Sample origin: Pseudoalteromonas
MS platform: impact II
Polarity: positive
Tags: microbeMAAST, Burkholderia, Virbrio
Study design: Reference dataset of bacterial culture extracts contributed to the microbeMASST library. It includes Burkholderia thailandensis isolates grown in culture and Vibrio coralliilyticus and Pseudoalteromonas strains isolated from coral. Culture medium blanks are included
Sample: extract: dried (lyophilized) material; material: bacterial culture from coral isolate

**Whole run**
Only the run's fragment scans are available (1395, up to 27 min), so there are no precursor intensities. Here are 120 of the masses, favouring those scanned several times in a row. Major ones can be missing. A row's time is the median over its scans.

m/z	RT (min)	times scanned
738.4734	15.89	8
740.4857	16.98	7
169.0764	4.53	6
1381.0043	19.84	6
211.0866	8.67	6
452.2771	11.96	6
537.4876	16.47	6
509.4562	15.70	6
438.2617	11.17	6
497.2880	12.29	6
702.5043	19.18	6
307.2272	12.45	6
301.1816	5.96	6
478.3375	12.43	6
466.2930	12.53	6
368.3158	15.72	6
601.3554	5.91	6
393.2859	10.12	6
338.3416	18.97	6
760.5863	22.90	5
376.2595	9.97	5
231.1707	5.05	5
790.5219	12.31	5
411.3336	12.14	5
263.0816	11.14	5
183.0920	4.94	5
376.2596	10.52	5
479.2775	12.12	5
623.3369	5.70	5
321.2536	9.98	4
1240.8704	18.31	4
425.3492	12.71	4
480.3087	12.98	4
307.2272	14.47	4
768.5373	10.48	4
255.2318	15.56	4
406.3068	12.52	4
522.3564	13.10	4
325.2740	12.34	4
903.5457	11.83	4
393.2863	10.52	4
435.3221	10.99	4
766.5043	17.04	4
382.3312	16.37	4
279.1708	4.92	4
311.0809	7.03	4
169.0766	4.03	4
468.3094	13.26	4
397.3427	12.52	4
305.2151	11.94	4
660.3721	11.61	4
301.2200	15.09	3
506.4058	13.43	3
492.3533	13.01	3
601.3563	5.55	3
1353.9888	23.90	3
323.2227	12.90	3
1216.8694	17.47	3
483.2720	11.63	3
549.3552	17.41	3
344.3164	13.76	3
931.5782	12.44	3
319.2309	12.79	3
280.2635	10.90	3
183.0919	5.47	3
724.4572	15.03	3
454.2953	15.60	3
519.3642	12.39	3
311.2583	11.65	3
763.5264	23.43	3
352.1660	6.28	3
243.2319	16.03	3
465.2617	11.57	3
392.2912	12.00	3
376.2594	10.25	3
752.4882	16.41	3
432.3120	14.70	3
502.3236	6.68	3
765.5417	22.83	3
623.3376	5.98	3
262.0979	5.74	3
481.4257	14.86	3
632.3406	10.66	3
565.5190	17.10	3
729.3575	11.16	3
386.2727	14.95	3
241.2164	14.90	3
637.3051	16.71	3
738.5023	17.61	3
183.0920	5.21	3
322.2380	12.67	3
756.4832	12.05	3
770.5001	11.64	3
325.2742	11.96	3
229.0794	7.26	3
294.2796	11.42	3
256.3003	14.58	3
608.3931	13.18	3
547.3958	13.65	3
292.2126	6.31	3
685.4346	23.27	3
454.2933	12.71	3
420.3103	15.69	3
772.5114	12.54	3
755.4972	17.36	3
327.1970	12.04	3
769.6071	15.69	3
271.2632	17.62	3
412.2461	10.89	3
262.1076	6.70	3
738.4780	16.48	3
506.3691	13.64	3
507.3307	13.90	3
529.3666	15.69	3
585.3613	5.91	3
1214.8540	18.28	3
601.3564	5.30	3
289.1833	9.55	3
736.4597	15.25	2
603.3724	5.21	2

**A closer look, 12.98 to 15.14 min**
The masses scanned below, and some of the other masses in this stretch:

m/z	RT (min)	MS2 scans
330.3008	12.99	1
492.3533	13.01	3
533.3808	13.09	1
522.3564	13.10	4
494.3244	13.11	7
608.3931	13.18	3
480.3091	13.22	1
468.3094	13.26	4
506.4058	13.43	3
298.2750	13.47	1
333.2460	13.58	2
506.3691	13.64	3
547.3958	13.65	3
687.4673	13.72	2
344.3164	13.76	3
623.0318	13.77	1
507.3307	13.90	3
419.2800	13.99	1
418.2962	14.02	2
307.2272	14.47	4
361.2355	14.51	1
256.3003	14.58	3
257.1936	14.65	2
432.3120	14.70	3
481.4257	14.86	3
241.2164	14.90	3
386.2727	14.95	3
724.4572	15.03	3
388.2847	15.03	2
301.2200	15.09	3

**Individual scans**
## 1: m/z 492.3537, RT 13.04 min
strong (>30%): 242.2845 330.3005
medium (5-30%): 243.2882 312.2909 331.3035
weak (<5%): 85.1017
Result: C25H50NO8+; most likely C25H49NO8 as [M+H]+. No structure assigned. Likely class: Fatty Acyls.
Fragment ions: 330.3005 = C19H40NO3+ loss of C6H10O5; 312.2909 = C19H38NO2+ loss of C6H12O6; 242.2845 = C16H36N+; 85.1017 = C6H13+

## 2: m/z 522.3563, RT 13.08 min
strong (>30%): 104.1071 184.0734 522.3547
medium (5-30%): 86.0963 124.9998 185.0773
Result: lysophosphatidylcholine; LPC 18:1; C26H52NO7P; [M+H]+.
Fragment ions: 522.3547 = C26H53NO7P+ (precursor); 184.0734 = C5H15NO4P+; 124.9998 = C2H6O4P+; 104.1071 = C5H14NO+; 86.0963 = C5H12N+

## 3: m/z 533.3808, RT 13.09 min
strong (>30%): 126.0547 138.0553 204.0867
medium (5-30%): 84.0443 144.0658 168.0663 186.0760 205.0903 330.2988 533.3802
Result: Tentatively Deinococcucin A, CCCCCCCCCCCCCCCCNC(=O)C(O)COC1OC(CO)C(O)C(O)C1NC(C)=O or a related isomer (C27H52N2O8, [M+H]+). Likely class: Organooxygen compounds.
Fragment ions: 533.3802 = C27H53N2O8+ (precursor); 330.2988 = C19H40NO3+; 204.0867 = C8H14NO5+; 186.0760 = C8H12NO4+; 168.0663 = C8H10NO3+; 144.0658 = C6H10NO3+; 138.0553 = C7H8NO2+; 126.0547 = C6H8NO2+; 84.0443 = C4H6NO+

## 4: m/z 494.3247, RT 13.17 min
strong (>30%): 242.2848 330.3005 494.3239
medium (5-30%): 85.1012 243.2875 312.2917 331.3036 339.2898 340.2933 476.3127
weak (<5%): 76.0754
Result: Best ion formula, uncertain: C24H49NO7P+.
Fragment ions: 494.3239 = C24H49NO7P+ (precursor); 476.3127 = C24H47NO6P+ loss of H2O; 339.2898 = C21H39O3+ loss of C3H10NO4P; 330.3005 = C19H40NO3+ loss of C5H9O4P; 312.2917 = C19H38NO2+ loss of C5H11O5P; 242.2848 = C16H36N+; 85.1012 = C6H13+; 76.0754 = C3H10NO+

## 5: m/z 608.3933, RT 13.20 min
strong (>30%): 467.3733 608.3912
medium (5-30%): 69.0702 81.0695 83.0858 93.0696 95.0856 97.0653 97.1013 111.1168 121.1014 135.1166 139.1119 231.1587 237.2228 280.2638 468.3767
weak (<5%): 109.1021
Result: Ion formula C30H59NO9P+; adduct and structure open. Likely class: Glycerophospholipids.
Fragment ions: 608.3912 = C30H59NO9P+ (precursor); 467.3733 = C28H51O5+ loss of C2H8NO4P; 280.2638 = C18H34NO+; 237.2228 = C16H29O+; 231.1587 = C12H23O4+; 139.1119 = C9H15O+; 135.1166 = C10H15+; 121.1014 = C9H13+; 111.1168 = C8H15+; 109.1021 = C8H13+; 97.1013 = C7H13+; 97.0653 = C6H9O+; 95.0856 = C7H11+; 93.0696 = C7H9+; 83.0858 = C6H11+; 81.0695 = C6H9+; 69.0702 = C5H9+

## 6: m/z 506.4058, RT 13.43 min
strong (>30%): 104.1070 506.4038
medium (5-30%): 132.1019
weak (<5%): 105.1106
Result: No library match. Candidate ion formulas, none certain: C27H56NO7+, score 0.52. By mass alone: 104.1070 C5H14NO+. Commonly read as 104.1070 (choline), though other structures fit.

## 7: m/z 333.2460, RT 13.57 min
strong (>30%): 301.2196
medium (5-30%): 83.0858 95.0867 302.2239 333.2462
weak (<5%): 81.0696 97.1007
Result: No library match. Candidate ion formulas, none certain: C18H37O3S+, score 0.44. Neutral losses: CH4O to 301.2196. By mass alone: 95.0867 C7H11+, 83.0858 C6H11+.

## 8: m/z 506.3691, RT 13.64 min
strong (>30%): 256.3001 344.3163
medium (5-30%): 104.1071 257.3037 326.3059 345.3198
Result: C26H52NO8+; most likely C26H51NO8 as [M+H]+. No structure assigned. Likely class: Fatty Acyls.
Fragment ions: 344.3163 = C20H42NO3+ loss of C6H10O5; 326.3059 = C20H40NO2+ loss of C6H12O6; 256.3001 = C17H38N+; 104.1071 = C5H14NO+

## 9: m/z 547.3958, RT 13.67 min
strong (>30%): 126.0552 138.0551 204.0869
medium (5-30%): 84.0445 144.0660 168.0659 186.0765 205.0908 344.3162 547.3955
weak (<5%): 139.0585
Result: C28H55N2O8+; most likely C28H54N2O8 as [M+H]+. No structure assigned. Likely class: Organooxygen compounds.
Candidates for C28H54N2O8 [M+H]+, with the chance of each: Deinococcucin B, CCCCCCCCCCCCCCCCCNC(=O)C(O)COC1OC(CO)C(O)C(O)C1NC(C)=O (45%); CCCCCCCCCCCCCCCCCNC(COC1OC(CO)C(O)C(O)C1NC(C)=O)C(=O)O (in silico) (5%); other (50%)
Fragment ions: 547.3955 = C28H55N2O8+ (precursor); 344.3162 = C20H42NO3+; 204.0869 = C8H14NO5+; 186.0765 = C8H12NO4+; 168.0659 = C8H10NO3+; 144.0660 = C6H10NO3+; 138.0551 = C7H8NO2+; 126.0552 = C6H8NO2+; 84.0445 = C4H6NO+

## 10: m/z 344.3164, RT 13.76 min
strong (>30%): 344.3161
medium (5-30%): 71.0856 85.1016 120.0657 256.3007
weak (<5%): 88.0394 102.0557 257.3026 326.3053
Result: C20H42NO3+; most likely C20H41NO3 as [M+H]+. No structure assigned.
Fragment ions: 344.3161 = C20H42NO3+ (precursor); 326.3053 = C20H40NO2+ loss of H2O; 256.3007 = C17H38N+ loss of C3H4O3; 120.0657 = C4H10NO3+; 102.0557 = C4H8NO2+; 88.0394 = C3H6NO2+; 85.1016 = C6H13+; 71.0856 = C5H11+

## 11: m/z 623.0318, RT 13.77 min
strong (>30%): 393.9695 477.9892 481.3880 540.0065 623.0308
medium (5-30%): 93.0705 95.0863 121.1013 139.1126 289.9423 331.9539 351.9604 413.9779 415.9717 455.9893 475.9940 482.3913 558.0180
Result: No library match. No confident formula. By mass alone: 139.1126 C9H15O+, 121.1013 C9H13+, 95.0863 C7H11+, 93.0705 C7H9+.

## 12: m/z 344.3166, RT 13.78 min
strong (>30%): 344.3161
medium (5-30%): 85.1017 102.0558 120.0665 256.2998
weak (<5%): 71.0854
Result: C20H42NO3+; most likely C20H41NO3 as [M+H]+. No structure assigned.
Fragment ions: 344.3161 = C20H42NO3+ (precursor); 256.2998 = C17H38N+ loss of C3H4O3; 120.0665 = C4H10NO3+; 102.0558 = C4H8NO2+; 85.1017 = C6H13+; 71.0854 = C5H11+

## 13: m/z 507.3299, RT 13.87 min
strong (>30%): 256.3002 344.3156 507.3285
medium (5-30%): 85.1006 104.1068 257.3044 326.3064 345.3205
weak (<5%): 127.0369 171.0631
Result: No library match. No confident formula. By mass alone: 104.1068 C5H14NO+, 85.1006 C6H13+.

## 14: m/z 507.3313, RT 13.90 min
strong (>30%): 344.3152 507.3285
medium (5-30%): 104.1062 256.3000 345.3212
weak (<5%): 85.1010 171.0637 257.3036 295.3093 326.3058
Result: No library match. No confident formula. By mass alone: 104.1062 C5H14NO+, 85.1010 C6H13+.

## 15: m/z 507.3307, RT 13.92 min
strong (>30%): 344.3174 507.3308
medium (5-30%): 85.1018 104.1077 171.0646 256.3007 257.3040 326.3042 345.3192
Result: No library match. No confident formula. By mass alone: 104.1077 C5H14NO+, 85.1018 C6H13+. Commonly read as 104.1077 (choline), though other structures fit.

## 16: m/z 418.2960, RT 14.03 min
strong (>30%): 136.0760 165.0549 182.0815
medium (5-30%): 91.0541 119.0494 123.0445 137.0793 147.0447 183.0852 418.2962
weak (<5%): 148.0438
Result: C25H40NO4+; most likely C25H39NO4 as [M+H]+. No structure assigned. Likely class: Carboxylic acids and derivatives.
Fragment ions: 418.2962 = C25H40NO4+ (precursor); 182.0815 = C9H12NO3+; 165.0549 = C9H9O3+; 147.0447 = C9H7O2+; 136.0760 = C8H10NO+; 123.0445 = C7H7O2+; 119.0494 = C8H7O+; 91.0541 = C7H7+

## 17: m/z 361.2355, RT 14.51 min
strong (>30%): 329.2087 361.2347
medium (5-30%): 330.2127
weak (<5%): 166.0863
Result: Best ion formula, uncertain: C20H34NaO4+.
Fragment ions: 361.2347 = C20H34NaO4+ (precursor); 329.2087 = C19H30NaO3+ loss of CH4O

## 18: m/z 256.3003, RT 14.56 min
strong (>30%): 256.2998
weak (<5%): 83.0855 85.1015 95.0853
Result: Ion formula C17H38N+; adduct and structure open. Likely class: Organonitrogen compounds.
Fragment ions: 256.2998 = C17H38N+ (precursor); 85.1015 = C6H13+ loss of C11H25N; 83.0855 = C6H11+

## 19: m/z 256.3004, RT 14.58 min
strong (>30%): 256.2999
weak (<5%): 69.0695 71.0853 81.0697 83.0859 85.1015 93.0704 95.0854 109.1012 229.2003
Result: Ion formula C17H38N+; adduct and structure open.

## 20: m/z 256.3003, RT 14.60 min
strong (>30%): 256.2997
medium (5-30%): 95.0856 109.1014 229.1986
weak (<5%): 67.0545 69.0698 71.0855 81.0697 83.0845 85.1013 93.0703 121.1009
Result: Best ion formula, uncertain: C17H38N+.

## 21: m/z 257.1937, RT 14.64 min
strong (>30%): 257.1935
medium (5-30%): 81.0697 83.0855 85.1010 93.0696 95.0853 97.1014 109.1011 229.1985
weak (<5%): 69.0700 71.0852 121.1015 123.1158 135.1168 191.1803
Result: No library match. Candidate ion formulas, none certain: C15H29OS+, score 0.86. If C15H29OS+: peaks explained: 229.1985 C14H29S+, 191.1803 C14H23+, 135.1168 C10H15+, 123.1158 C9H15+, 121.1015 C9H13+, 109.1011 C8H13+, 97.1014 C7H13+, 95.0853 C7H11+, 93.0696 C7H9+, 85.1010 C6H13+, 83.0855 C6H11+, 81.0697 C6H9+, 71.0852 C5H11+, 69.0700 C5H9+. Neutral losses: CO to 229.1985.

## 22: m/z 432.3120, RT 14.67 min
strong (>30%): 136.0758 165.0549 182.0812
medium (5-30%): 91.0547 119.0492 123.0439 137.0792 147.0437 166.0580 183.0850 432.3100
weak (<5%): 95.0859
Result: Likely the lipid FA 17:1 amide of tyrosine (C26H41NO4, [M+H]+).
Fragment ions: 432.3100 = C26H42NO4+ (precursor); 182.0812 = C9H12NO3+; 165.0549 = C9H9O3+; 147.0437 = C9H7O2+; 136.0758 = C8H10NO+; 123.0439 = C7H7O2+; 119.0492 = C8H7O+; 95.0859 = C7H11+; 91.0547 = C7H7+

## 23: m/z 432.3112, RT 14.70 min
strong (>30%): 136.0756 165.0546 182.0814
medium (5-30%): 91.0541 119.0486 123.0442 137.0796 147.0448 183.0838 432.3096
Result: Likely the lipid FA 17:1 amide of tyrosine (C26H41NO4, [M+H]+).
Fragment ions: 432.3096 = C26H42NO4+ (precursor); 182.0814 = C9H12NO3+; 165.0546 = C9H9O3+; 147.0448 = C9H7O2+; 136.0756 = C8H10NO+; 123.0442 = C7H7O2+; 119.0486 = C8H7O+; 91.0541 = C7H7+

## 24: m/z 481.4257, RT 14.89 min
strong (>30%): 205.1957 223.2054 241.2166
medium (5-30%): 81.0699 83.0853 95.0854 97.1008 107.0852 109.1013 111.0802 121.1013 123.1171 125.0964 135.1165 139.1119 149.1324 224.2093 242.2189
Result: Ion formula C30H57O4+; adduct and structure open.
Fragment ions: 241.2166 = C15H29O2+; 223.2054 = C15H27O+; 205.1957 = C15H25+; 149.1324 = C11H17+; 139.1119 = C9H15O+; 135.1165 = C10H15+; 125.0964 = C8H13O+; 123.1171 = C9H15+; 121.1013 = C9H13+; 111.0802 = C7H11O+; 109.1013 = C8H13+; 107.0852 = C8H11+; 97.1008 = C7H13+; 95.0854 = C7H11+; 83.0853 = C6H11+; 81.0699 = C6H9+

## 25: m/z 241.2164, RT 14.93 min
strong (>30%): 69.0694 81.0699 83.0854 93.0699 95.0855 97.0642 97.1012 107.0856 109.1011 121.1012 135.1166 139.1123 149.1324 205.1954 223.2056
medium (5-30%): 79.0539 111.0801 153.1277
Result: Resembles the [M+H]+ spectrum of FA 14:1 (m/z 227.2006); the precursor differs by +CH2. Likely C15H28O2, observed as [M+H]+. Reads as one more CH2 (methylated form or homolog). Treat the relationship as a lead only.
Fragment ions: 223.2056 = C15H27O+ loss of H2O; 205.1954 = C15H25+ loss of 2 H2O; 153.1277 = C10H17O+ loss of C5H12O; 139.1123 = C9H15O+ loss of C6H14O; 121.1012 = C9H13+; 111.0801 = C7H11O+ loss of C8H18O; 109.1011 = C8H13+ loss of C7H16O2; 107.0856 = C8H11+; 97.1012 = C7H13+ loss of C8H16O2; 97.0642 = C6H9O+ loss of C9H20O; 95.0855 = C7H11+ loss of C8H18O2; 93.0699 = C7H9+; 83.0854 = C6H11+ loss of C9H18O2; 81.0699 = C6H9+ loss of C9H20O2; 79.0539 = C6H7+; 69.0694 = C5H9+ loss of C10H20O2

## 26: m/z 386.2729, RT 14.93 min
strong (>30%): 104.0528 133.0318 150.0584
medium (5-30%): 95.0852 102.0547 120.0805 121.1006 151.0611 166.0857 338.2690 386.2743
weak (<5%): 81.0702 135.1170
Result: Likely the lipid FA 16:1 amide of methionine (C21H39NO3S, [M+H]+).
Fragment ions: 386.2743 = C21H40NO3S+ (precursor); 338.2690 = C20H36NO3+ loss of CH4S; 166.0857 = C9H12NO2+; 150.0584 = C5H12NO2S+; 135.1170 = C10H15+; 133.0318 = C5H9O2S+; 121.1006 = C9H13+; 120.0805 = C8H10N+; 104.0528 = C4H10NS+; 102.0547 = C4H8NO2+; 95.0852 = C7H11+; 81.0702 = C6H9+

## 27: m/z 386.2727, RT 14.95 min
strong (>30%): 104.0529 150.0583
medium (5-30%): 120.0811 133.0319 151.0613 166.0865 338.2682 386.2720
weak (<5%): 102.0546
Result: Likely the lipid FA 16:1 amide of methionine (C21H39NO3S, [M+H]+).
Fragment ions: 386.2720 = C21H40NO3S+ (precursor); 338.2682 = C20H36NO3+ loss of CH4S; 166.0865 = C9H12NO2+; 150.0583 = C5H12NO2S+; 133.0319 = C5H9O2S+; 120.0811 = C8H10N+; 104.0529 = C4H10NS+; 102.0546 = C4H8NO2+

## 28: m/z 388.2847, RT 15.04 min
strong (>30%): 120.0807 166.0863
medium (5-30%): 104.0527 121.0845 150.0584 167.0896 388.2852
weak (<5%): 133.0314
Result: C24H38NO3+; most likely C24H37NO3 as [M+H]+. No structure assigned. Likely class: Carboxylic acids and derivatives.
Fragment ions: 388.2852 = C24H38NO3+ (precursor); 166.0863 = C9H12NO2+; 120.0807 = C8H10N+

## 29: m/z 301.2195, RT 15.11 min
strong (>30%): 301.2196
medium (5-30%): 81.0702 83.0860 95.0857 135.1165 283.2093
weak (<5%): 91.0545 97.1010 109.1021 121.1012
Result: Precursor ion composition C17H33O2S+; no structure assigned.
Fragment ions: 301.2196 = C17H33O2S+ (precursor); 283.2093 = C17H31OS+ loss of H2O; 135.1165 = C10H15+; 121.1012 = C9H13+; 109.1021 = C8H13+ loss of C9H20O2S; 97.1010 = C7H13+; 95.0857 = C7H11+; 91.0545 = C7H7+; 83.0860 = C6H11+; 81.0702 = C6H9+

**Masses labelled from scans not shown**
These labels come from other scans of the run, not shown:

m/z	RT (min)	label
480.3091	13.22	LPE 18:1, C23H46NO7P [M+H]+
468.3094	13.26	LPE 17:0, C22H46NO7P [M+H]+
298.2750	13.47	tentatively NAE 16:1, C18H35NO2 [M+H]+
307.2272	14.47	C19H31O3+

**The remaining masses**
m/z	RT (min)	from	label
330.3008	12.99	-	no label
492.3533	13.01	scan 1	probably C25H49NO8 [M+H]+
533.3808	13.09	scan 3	tentatively Deinococcucin A or an isomer, C27H52N2O8 [M+H]+
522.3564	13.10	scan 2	LPC 18:1, C26H52NO7P [M+H]+
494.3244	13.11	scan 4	tentatively C24H49NO7P+
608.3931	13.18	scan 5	C30H59NO9P+
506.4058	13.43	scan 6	no label
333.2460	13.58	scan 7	no label
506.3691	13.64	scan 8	probably C26H51NO8 [M+H]+
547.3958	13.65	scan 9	probably C28H54N2O8 [M+H]+
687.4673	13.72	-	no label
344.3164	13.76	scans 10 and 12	probably C20H41NO3 [M+H]+
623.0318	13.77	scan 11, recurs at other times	no label (perhaps background, or a peak's tail)
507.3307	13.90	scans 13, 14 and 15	no label
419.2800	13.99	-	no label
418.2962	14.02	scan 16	probably C25H39NO4 [M+H]+
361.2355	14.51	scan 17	tentatively C20H34NaO4+
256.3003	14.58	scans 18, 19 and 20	C17H38N+
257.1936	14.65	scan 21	no label
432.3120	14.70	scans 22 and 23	likely FA 17:1 amide of tyrosine, C26H41NO4 [M+H]+
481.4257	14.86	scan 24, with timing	probably [2M+H]+ of the molecule that gives 241.2164 (C15H28O2)
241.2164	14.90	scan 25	probably C15H28O2 [M+H]+
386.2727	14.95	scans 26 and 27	likely FA 16:1 amide of methionine, C21H39NO3S [M+H]+
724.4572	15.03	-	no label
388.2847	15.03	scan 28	probably C24H37NO3 [M+H]+
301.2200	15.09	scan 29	C17H33O2S+

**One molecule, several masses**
- At 14.90 min, 2 masses probably come from one molecule, C15H28O2: 241.2164 [M+H]+ and 481.4257 [2M+H]+.